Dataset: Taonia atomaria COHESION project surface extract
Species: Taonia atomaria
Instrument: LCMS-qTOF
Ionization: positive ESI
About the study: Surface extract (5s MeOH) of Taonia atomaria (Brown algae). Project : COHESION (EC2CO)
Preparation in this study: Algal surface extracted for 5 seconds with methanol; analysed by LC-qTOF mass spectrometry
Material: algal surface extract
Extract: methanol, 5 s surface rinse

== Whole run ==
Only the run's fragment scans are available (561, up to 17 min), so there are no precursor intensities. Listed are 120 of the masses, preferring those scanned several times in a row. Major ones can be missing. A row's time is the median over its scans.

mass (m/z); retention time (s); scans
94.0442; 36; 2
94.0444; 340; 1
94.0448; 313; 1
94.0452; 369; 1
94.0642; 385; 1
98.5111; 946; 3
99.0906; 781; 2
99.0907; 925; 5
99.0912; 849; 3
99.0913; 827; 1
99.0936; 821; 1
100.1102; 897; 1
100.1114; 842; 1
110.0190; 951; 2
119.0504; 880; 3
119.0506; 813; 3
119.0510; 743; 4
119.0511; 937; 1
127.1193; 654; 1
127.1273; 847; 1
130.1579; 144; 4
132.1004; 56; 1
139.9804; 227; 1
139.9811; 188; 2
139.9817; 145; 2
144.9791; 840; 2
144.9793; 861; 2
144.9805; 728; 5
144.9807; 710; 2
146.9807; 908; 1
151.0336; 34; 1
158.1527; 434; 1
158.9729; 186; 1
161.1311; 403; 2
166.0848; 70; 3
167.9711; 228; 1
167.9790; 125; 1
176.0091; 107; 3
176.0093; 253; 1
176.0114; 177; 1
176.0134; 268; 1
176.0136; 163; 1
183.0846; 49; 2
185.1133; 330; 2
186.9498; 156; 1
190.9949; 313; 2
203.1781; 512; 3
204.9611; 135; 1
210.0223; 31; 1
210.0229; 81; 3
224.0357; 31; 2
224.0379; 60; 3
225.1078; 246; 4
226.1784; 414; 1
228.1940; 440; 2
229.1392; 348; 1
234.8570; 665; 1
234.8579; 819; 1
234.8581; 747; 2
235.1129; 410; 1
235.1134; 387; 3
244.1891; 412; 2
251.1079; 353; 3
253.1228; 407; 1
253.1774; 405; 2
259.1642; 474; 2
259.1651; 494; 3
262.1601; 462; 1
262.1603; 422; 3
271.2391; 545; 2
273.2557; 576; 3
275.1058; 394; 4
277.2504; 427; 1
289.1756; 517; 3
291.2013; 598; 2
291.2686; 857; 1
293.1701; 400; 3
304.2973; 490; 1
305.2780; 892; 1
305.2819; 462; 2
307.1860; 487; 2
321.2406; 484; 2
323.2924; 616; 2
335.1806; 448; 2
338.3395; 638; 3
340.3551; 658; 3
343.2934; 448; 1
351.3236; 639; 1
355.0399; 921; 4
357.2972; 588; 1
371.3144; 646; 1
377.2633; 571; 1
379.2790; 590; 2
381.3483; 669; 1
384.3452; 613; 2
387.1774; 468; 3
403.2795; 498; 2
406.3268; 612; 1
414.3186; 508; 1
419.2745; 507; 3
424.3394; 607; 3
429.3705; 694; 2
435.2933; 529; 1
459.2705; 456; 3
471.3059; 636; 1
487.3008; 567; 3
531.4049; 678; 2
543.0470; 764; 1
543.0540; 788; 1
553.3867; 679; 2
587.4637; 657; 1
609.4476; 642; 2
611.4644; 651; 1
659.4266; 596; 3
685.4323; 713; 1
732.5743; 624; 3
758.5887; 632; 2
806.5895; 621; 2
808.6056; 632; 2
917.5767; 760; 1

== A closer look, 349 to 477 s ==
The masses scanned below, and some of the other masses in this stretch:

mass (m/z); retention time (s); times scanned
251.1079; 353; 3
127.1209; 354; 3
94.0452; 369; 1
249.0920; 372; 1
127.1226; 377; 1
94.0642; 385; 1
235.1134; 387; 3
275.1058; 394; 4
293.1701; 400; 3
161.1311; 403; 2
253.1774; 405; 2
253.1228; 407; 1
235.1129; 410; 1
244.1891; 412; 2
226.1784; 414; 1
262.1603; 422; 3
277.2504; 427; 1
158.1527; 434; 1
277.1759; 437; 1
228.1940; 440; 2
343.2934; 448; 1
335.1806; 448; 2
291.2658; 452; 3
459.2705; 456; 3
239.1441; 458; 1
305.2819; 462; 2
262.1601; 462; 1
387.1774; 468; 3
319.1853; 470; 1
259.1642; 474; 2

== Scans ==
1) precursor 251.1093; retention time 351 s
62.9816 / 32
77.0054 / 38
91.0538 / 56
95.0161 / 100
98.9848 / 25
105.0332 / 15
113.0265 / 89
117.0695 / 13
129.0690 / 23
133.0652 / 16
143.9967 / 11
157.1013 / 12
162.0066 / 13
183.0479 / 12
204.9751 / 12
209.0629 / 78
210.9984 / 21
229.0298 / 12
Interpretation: Neutral losses: C5H8 to 183.0479. Small ions: 157.1013 C12H13+, 129.0690 C10H9+, 117.0695 C9H9+, 91.0538 C7H7+. No confident formula. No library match.

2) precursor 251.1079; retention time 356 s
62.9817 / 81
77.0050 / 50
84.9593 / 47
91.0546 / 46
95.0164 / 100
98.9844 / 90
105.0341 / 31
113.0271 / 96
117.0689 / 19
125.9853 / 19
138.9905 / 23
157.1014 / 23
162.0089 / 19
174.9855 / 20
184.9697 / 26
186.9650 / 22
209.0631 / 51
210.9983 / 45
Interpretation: Neutral losses: C3H6 to 209.0631. Small ions: 157.1014 C12H13+, 91.0546 C7H7+. No confident formula. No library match.

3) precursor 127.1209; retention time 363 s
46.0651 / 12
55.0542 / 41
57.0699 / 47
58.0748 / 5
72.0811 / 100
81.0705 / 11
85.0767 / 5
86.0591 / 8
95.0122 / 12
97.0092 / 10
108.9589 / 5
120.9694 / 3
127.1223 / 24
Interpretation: Small ions: 46.0651 C2H8N+. No confident formula. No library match.

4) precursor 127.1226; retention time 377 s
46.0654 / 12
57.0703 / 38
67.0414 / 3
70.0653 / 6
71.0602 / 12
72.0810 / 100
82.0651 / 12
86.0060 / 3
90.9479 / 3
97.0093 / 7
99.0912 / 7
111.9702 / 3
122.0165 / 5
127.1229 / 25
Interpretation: Best ion formula, uncertain: C7H15N2+. Confidence 0.60.
Peak formulas, by exact mass: 127.1229 precursor; 99.0912 C5H11N2+ loss of C2H4; 82.0651 C5H8N+ loss of C2H7N; 72.0810 C4H10N+ loss of C3H5N; 71.0602 C3H7N2+ loss of C4H8; 70.0653 C4H8N+ loss of C3H7N; 57.0703 C4H9+ loss of C3H6N2; 46.0654 C2H8N+ loss of C5H7N
Structure candidates for C7H14N2 [M+H]+, most likely first: CCN=C=NCC(C)C (in silico) (0.07); N'-butyl-N-ethylmethanediimine, CCCCN=C=NCC (0.05); something else (0.88)

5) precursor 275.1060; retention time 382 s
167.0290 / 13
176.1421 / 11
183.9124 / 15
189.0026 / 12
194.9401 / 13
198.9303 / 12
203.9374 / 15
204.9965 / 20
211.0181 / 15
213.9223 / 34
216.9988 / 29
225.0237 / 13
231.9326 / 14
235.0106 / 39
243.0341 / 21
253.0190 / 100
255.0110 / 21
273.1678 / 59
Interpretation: No confident formula. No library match.

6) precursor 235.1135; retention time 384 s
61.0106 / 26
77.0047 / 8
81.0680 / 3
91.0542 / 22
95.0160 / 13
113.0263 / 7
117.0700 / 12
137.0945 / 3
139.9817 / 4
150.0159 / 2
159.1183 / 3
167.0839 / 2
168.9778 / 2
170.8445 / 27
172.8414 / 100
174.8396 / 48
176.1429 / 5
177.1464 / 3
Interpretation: Small ions: 117.0700 C9H9+, 91.0542 C7H7+. No confident formula. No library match.

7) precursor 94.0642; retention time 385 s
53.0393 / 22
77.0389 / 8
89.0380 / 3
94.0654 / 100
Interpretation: The ion is C6H8N+. Confidence 1.00.
Peak formulas, by exact mass: 94.0654 precursor; 77.0389 C6H5+ loss of NH3; 53.0393 C4H5+ loss of C2H3N

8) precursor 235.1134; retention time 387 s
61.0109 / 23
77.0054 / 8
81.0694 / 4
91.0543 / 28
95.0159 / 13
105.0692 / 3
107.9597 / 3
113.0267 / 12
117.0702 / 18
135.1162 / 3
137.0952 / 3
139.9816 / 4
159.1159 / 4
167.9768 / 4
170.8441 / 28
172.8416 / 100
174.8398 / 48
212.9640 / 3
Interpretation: Small ions: 117.0702 C9H9+, 91.0543 C7H7+. No confident formula. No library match.

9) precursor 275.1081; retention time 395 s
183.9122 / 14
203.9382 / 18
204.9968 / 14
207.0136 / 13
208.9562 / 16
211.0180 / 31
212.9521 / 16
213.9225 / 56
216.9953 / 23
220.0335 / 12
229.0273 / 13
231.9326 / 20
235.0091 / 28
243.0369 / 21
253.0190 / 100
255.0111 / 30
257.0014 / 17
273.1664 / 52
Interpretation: No confident formula. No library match.

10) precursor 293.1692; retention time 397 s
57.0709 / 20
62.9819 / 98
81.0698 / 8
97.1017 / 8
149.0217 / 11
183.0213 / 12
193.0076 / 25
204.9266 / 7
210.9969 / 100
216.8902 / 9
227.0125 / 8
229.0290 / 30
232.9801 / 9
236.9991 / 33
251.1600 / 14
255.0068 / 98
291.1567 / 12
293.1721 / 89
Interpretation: Neutral losses: C2H2O to 251.1600. Small ions: 97.1017 C7H13+, 81.0698 C6H9+. No confident formula. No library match.

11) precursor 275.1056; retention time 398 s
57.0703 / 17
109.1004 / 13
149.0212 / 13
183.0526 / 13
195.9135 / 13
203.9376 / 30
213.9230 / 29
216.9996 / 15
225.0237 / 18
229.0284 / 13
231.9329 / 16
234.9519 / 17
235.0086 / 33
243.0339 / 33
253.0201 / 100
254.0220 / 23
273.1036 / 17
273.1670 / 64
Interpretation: Small ions: 109.1004 C8H13+, 57.0703 C4H9+. No confident formula. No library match.

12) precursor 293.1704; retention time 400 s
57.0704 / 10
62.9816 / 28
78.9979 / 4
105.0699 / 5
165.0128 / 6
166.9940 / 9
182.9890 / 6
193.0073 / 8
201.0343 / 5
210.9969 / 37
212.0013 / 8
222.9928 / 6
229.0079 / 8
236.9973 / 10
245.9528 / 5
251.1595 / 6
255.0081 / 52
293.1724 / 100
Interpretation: Small ions: 57.0704 C4H9+. No confident formula. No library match.

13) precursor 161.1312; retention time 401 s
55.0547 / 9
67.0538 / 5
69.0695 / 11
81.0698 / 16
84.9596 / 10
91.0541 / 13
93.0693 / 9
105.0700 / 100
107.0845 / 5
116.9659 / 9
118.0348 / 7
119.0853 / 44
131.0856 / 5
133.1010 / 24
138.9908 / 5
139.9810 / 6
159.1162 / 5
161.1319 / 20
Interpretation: The ion is C12H17+. Confidence 0.99.
Peak formulas, by exact mass: 161.1319 precursor; 133.1010 C10H13+ loss of C2H4; 131.0856 C10H11+ loss of C2H6; 119.0853 C9H11+ loss of C3H6; 105.0700 C8H9+ loss of C4H8; 93.0693 C7H9+ loss of C5H8; 91.0541 C7H7+ loss of C5H10; 81.0698 C6H9+ loss of C6H8; 69.0695 C5H9+ loss of C7H8; 67.0538 C5H7+ loss of C7H10; 55.0547 C4H7+

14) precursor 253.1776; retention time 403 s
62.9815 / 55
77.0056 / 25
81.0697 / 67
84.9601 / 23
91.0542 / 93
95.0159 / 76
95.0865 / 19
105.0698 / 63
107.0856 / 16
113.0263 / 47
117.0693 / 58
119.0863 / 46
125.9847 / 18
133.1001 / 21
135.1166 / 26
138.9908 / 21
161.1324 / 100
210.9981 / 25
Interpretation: Ion C15H25O3+, likely [M+H]+ of C15H24O3; structure open. Confidence 0.84.
Peak formulas, by exact mass: 161.1324 C12H17+ loss of C3H8O3; 135.1166 C10H15+; 119.0863 C9H11+; 117.0693 C9H9+; 107.0856 C8H11+; 105.0698 C8H9+; 95.0865 C7H11+; 91.0542 C7H7+; 81.0697 C6H9+

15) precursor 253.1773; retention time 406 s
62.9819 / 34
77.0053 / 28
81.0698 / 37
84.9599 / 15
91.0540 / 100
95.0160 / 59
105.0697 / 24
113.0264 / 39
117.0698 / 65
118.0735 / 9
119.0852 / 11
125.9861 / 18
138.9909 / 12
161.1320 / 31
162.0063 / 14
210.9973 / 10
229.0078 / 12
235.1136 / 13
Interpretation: Ion C15H25O3+, likely [M+H]+ of C15H24O3; structure open. Confidence 0.85.
Peak formulas, by exact mass: 161.1320 C12H17+ loss of C3H8O3; 119.0852 C9H11+; 117.0698 C9H9+; 105.0697 C8H9+; 91.0540 C7H7+; 81.0698 C6H9+

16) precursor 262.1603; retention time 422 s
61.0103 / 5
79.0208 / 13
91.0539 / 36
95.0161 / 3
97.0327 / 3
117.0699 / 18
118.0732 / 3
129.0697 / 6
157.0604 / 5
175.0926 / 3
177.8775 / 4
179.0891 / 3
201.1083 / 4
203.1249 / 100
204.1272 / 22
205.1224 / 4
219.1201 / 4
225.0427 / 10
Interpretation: Small ions: 129.0697 C10H9+, 117.0699 C9H9+, 91.0539 C7H7+. No confident formula. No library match.

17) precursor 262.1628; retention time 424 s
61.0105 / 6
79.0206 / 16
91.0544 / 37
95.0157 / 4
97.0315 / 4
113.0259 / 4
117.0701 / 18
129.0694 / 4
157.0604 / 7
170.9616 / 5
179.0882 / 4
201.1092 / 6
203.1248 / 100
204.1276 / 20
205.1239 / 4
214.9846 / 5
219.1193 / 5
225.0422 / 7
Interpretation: Small ions: 117.0701 C9H9+, 91.0544 C7H7+. No confident formula. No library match.

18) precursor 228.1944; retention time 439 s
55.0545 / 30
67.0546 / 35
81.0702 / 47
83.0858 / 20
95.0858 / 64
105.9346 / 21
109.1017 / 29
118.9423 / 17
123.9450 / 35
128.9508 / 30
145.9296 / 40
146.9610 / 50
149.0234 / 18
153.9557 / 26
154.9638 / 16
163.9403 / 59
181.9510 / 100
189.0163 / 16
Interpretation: Ion C13H26NO2+, likely [M+NH4]+ of C13H22O2; structure open. Some main peaks are unassigned, so the spectrum may be mixed.

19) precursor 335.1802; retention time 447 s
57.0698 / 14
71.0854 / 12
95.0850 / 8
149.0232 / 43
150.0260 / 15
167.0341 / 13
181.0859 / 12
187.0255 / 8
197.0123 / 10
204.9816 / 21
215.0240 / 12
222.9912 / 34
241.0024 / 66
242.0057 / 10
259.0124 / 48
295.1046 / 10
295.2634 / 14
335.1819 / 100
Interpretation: Small ions: 95.0850 C7H11+, 71.0854 C5H11+, 57.0698 C4H9+. No confident formula. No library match.

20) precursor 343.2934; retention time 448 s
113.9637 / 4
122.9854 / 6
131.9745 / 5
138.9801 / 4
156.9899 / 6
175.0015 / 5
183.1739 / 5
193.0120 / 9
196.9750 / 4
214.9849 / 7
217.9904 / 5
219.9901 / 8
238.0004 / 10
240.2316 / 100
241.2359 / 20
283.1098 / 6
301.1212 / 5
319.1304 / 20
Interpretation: The ion is C19H39N2O3+. Confidence 1.00.
Peak formulas, by exact mass: 240.2316 C15H30NO+; 183.1739 C12H23O+

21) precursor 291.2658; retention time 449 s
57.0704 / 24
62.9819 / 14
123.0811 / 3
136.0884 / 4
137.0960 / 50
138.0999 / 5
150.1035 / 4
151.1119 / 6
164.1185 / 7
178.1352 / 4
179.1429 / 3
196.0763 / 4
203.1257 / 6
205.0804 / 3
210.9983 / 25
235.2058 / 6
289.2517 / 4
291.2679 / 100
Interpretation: Best ion formula, uncertain: C20H35O+. A better scan would help confirm this. Confidence 0.76.
Peak formulas, by exact mass: 291.2679 precursor; 235.2058 C16H27O+ loss of C4H8; 179.1429 C12H19O+; 151.1119 C10H15O+; 137.0960 C9H13O+; 123.0811 C8H11O+; 57.0704 C4H9+

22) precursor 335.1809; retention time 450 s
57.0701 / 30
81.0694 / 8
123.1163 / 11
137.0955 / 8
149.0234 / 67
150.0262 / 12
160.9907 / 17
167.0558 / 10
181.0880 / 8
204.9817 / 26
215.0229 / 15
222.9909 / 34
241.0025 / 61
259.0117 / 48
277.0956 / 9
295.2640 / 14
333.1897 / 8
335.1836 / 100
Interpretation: Best ion formula, uncertain: C17H28NaO5+. The call may need more than this one scan. Some main peaks are unassigned, so the spectrum may be mixed.

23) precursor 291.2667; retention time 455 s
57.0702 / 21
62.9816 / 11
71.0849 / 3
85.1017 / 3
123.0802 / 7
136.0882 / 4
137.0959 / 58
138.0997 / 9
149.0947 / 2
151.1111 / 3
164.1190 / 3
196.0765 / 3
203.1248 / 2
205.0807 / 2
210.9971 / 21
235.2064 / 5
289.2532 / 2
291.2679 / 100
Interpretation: Best ion formula, uncertain: C20H35O+. A better scan would help confirm this. Confidence 0.71.
Peak formulas, by exact mass: 291.2679 precursor; 235.2064 C16H27O+ loss of C4H8; 151.1111 C10H15O+; 137.0959 C9H13O+; 123.0802 C8H11O+; 85.1017 C6H13+; 71.0849 C5H11+; 57.0702 C4H9+

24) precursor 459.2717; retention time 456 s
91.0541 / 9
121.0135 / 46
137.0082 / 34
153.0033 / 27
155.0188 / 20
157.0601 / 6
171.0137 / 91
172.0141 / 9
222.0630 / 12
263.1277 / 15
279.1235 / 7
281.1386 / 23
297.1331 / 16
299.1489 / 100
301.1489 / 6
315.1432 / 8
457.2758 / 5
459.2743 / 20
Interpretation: Small ions: 157.0601 C6H9N2O3+, 91.0541 C7H7+. No confident formula. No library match.

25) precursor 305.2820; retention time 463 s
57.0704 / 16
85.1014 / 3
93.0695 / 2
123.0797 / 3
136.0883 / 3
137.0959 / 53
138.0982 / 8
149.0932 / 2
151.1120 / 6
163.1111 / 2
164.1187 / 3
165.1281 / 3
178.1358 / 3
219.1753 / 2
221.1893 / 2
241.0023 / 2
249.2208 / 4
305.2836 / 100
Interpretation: Ion C21H37O+, likely [M+H]+ of C21H36O; structure open. Confidence 0.75.
Peak formulas, by exact mass: 305.2836 precursor; 249.2208 C17H29O+ loss of C4H8; 165.1281 C11H17O+; 151.1120 C10H15O+; 137.0959 C9H13O+; 123.0797 C8H11O+; 93.0695 C7H9+; 85.1014 C6H13+; 57.0704 C4H9+

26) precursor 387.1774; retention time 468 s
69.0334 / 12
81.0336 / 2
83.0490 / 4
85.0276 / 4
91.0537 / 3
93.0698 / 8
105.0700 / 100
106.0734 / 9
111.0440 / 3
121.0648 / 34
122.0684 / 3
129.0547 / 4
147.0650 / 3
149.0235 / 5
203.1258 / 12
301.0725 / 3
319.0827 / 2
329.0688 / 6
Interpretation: Ion C22H27O6+, likely [M+H]+ of C22H26O6; structure open. Confidence 0.73.
Peak formulas, by exact mass: 149.0235 C8H5O3+; 121.0648 C8H9O+; 105.0700 C8H9+; 93.0698 C7H9+; 83.0490 C5H7O+; 69.0334 C4H5O+
Structure candidates for C22H26O6 [M+H]+, most likely first: Cc1ccc(C2OC3COC(c4ccc(C)cc4)OC3C(C(O)CO)O2)cc1 (0.34); Cc1ccccc1C1(C)OC2COC(c3ccccc3)OC2C(C(O)CO)O1 (0.11); Cc1ccc(C2OCC(C(O)C(O)C3COC(c4ccc(C)cc4)O3)O2)cc1 (0.06); CC1(c2ccccc2)OC2COC(C)(c3ccccc3)OC2C(C(O)CO)O1 (0.05); Cc1ccc(C2OCC(C3OC(c4ccc(C)cc4)OC3C(O)CO)O2)cc1 (0.04); something else (0.40)

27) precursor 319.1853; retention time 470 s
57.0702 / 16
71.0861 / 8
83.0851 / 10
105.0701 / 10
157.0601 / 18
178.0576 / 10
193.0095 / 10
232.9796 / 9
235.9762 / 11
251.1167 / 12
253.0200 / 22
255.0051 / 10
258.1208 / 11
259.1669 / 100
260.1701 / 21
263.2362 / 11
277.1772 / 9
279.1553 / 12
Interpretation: Best ion formula, uncertain: C17H28NaO4+. Confidence 0.80.
Peak formulas, by exact mass: 279.1553 C14H24NaO4+ loss of C3H4; 277.1772 C15H26NaO3+ loss of C2H2O; 259.1669 C15H24NaO2+ loss of C2H4O2; 105.0701 C8H9+; 83.0851 C6H11+; 71.0861 C5H11+; 57.0702 C4H9+

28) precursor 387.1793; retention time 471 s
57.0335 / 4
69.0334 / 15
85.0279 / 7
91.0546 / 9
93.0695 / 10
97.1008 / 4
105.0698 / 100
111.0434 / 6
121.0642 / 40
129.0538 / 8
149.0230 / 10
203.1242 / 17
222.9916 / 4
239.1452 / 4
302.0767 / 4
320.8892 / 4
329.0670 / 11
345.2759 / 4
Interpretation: Ion C22H27O6+, likely [M+H]+ of C22H26O6; structure open. Confidence 0.71.
Peak formulas, by exact mass: 149.0230 C8H5O3+; 129.0538 C6H9O3+; 121.0642 C8H9O+; 111.0434 C6H7O2+; 105.0698 C8H9+; 97.1008 C7H13+; 93.0695 C7H9+; 91.0546 C7H7+; 85.0279 C4H5O2+; 69.0334 C4H5O+
Structure candidates for C22H26O6 [M+H]+, most likely first: Cc1ccc(C2OC3COC(c4ccc(C)cc4)OC3C(C(O)CO)O2)cc1 (0.34); Cc1ccccc1C1(C)OC2COC(c3ccccc3)OC2C(C(O)CO)O1 (0.11); Cc1ccc(C2OCC(C(O)C(O)C3COC(c4ccc(C)cc4)O3)O2)cc1 (0.06); CC1(c2ccccc2)OC2COC(C)(c3ccccc3)OC2C(C(O)CO)O1 (0.05); Cc1ccc(C2OCC(C3OC(c4ccc(C)cc4)OC3C(O)CO)O2)cc1 (0.04); something else (0.40)

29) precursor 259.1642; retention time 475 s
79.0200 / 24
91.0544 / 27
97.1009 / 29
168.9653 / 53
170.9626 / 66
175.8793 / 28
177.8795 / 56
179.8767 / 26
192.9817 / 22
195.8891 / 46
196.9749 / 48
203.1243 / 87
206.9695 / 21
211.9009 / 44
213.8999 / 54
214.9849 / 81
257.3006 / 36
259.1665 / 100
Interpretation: Best ion formula, uncertain: C15H24NaO2+. Another ion of the same compound would help confirm this. Some main peaks are unassigned, so the spectrum may be mixed.

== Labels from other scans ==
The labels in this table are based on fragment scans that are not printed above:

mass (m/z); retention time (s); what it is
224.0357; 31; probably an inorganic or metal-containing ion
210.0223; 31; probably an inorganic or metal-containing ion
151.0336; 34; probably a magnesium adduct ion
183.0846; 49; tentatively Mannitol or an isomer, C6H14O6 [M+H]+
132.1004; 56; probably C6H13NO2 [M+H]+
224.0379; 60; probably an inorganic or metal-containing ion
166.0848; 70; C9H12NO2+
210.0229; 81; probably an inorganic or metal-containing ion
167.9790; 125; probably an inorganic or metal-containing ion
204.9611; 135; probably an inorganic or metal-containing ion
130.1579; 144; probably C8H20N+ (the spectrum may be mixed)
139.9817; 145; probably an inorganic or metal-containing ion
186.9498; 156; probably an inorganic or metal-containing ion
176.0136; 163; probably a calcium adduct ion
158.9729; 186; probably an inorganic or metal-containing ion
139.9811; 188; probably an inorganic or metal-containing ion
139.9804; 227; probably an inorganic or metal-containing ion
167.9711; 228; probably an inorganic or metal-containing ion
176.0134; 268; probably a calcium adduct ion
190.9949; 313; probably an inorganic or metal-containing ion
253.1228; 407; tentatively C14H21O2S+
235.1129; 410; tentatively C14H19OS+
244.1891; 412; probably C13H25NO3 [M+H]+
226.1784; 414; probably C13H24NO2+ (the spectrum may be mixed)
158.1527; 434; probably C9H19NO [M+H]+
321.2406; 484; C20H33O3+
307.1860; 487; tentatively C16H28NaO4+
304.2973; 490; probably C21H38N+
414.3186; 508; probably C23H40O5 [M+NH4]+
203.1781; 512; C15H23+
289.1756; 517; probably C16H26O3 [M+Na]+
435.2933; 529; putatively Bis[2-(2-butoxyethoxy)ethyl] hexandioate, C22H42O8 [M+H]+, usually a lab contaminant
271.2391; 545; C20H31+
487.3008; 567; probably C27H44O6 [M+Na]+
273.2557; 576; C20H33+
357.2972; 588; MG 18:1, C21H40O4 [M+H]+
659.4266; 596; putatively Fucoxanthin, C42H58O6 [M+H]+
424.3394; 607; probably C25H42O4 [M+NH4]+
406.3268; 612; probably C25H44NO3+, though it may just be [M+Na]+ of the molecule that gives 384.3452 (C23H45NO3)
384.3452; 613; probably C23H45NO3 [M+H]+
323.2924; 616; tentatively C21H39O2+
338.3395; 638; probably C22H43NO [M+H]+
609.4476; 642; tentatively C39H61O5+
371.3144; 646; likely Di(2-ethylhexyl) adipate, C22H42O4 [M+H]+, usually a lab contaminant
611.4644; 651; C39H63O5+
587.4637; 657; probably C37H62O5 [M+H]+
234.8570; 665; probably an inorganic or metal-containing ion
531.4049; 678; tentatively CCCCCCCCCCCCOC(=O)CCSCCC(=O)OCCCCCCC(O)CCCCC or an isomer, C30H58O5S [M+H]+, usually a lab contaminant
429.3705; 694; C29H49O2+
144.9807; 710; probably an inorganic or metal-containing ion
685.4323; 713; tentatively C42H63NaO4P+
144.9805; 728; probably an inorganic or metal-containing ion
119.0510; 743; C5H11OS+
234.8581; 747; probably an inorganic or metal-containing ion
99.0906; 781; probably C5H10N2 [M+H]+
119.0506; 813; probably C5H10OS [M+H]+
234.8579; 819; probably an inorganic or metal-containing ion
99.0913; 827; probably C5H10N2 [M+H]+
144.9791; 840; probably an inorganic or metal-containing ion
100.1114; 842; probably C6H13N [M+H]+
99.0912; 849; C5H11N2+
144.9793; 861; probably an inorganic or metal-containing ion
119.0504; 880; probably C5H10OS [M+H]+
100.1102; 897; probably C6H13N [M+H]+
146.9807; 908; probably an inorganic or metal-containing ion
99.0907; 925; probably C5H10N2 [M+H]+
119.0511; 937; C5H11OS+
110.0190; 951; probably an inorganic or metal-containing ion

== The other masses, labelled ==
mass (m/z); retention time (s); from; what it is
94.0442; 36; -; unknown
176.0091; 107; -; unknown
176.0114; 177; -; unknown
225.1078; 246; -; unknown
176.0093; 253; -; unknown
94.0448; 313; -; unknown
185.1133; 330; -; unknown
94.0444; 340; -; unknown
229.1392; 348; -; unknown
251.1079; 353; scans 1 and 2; unknown
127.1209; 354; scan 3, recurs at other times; unknown (perhaps background, or a peak's tail)
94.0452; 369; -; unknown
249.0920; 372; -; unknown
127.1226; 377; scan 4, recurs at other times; tentatively C7H15N2+ (perhaps background, or a peak's tail)
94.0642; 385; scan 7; C6H8N+
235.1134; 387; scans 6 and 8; unknown
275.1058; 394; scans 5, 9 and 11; unknown
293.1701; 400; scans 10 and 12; unknown
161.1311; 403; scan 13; C12H17+
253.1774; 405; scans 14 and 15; probably C15H24O3 [M+H]+
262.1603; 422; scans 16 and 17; unknown
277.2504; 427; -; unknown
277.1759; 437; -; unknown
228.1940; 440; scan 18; probably C13H22O2 [M+NH4]+ (the spectrum may be mixed)
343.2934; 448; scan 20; C19H39N2O3+
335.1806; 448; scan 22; tentatively C17H28NaO5+ (the spectrum may be mixed)
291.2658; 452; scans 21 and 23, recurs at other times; tentatively C20H35O+ (perhaps background, or a peak's tail)
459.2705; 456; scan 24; unknown
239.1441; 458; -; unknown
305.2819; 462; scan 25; probably C21H36O [M+H]+
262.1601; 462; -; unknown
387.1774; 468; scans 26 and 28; probably C22H26O6 [M+H]+
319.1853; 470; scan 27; tentatively C17H28NaO4+
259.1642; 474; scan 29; tentatively C15H24NaO2+ (the spectrum may be mixed)
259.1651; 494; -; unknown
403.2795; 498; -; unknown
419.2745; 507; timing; probably [M+Na]+ of the molecule that gives 414.3186 (C23H40O5)
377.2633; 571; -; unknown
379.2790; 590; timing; probably [M+Na]+ of the molecule that gives 357.2972 (MG 18:1)
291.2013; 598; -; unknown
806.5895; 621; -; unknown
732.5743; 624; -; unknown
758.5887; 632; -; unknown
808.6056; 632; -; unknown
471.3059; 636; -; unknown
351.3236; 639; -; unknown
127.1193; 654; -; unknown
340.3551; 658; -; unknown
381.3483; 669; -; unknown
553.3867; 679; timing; probably [M+Na]+ of the molecule that gives 531.4049 (tentatively CCCCCCCCCCCCOC(=O)CCSCCC(=O)OCCCCCCC(O)CCCCC or an isomer), usually a lab contaminant
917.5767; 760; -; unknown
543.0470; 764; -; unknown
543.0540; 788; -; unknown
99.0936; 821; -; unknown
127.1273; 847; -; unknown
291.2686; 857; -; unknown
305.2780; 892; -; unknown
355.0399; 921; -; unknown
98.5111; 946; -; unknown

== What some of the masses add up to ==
- At 508 s, 2 masses probably come from one molecule, C23H40O5: 414.3186 [M+NH4]+ and 419.2745 [M+Na]+.
- At 588 s, 2 masses probably come from one molecule, MG 18:1 (C21H40O4): 357.2972 [M+H]+ and 379.2790 [M+Na]+.
- At 678 s, 2 masses probably come from one molecule, tentatively CCCCCCCCCCCCOC(=O)CCSCCC(=O)OCCCCCCC(O)CCCCC or an isomer (C30H58O5S), usually a lab contaminant: 531.4049 [M+H]+ and 553.3867 [M+Na]+.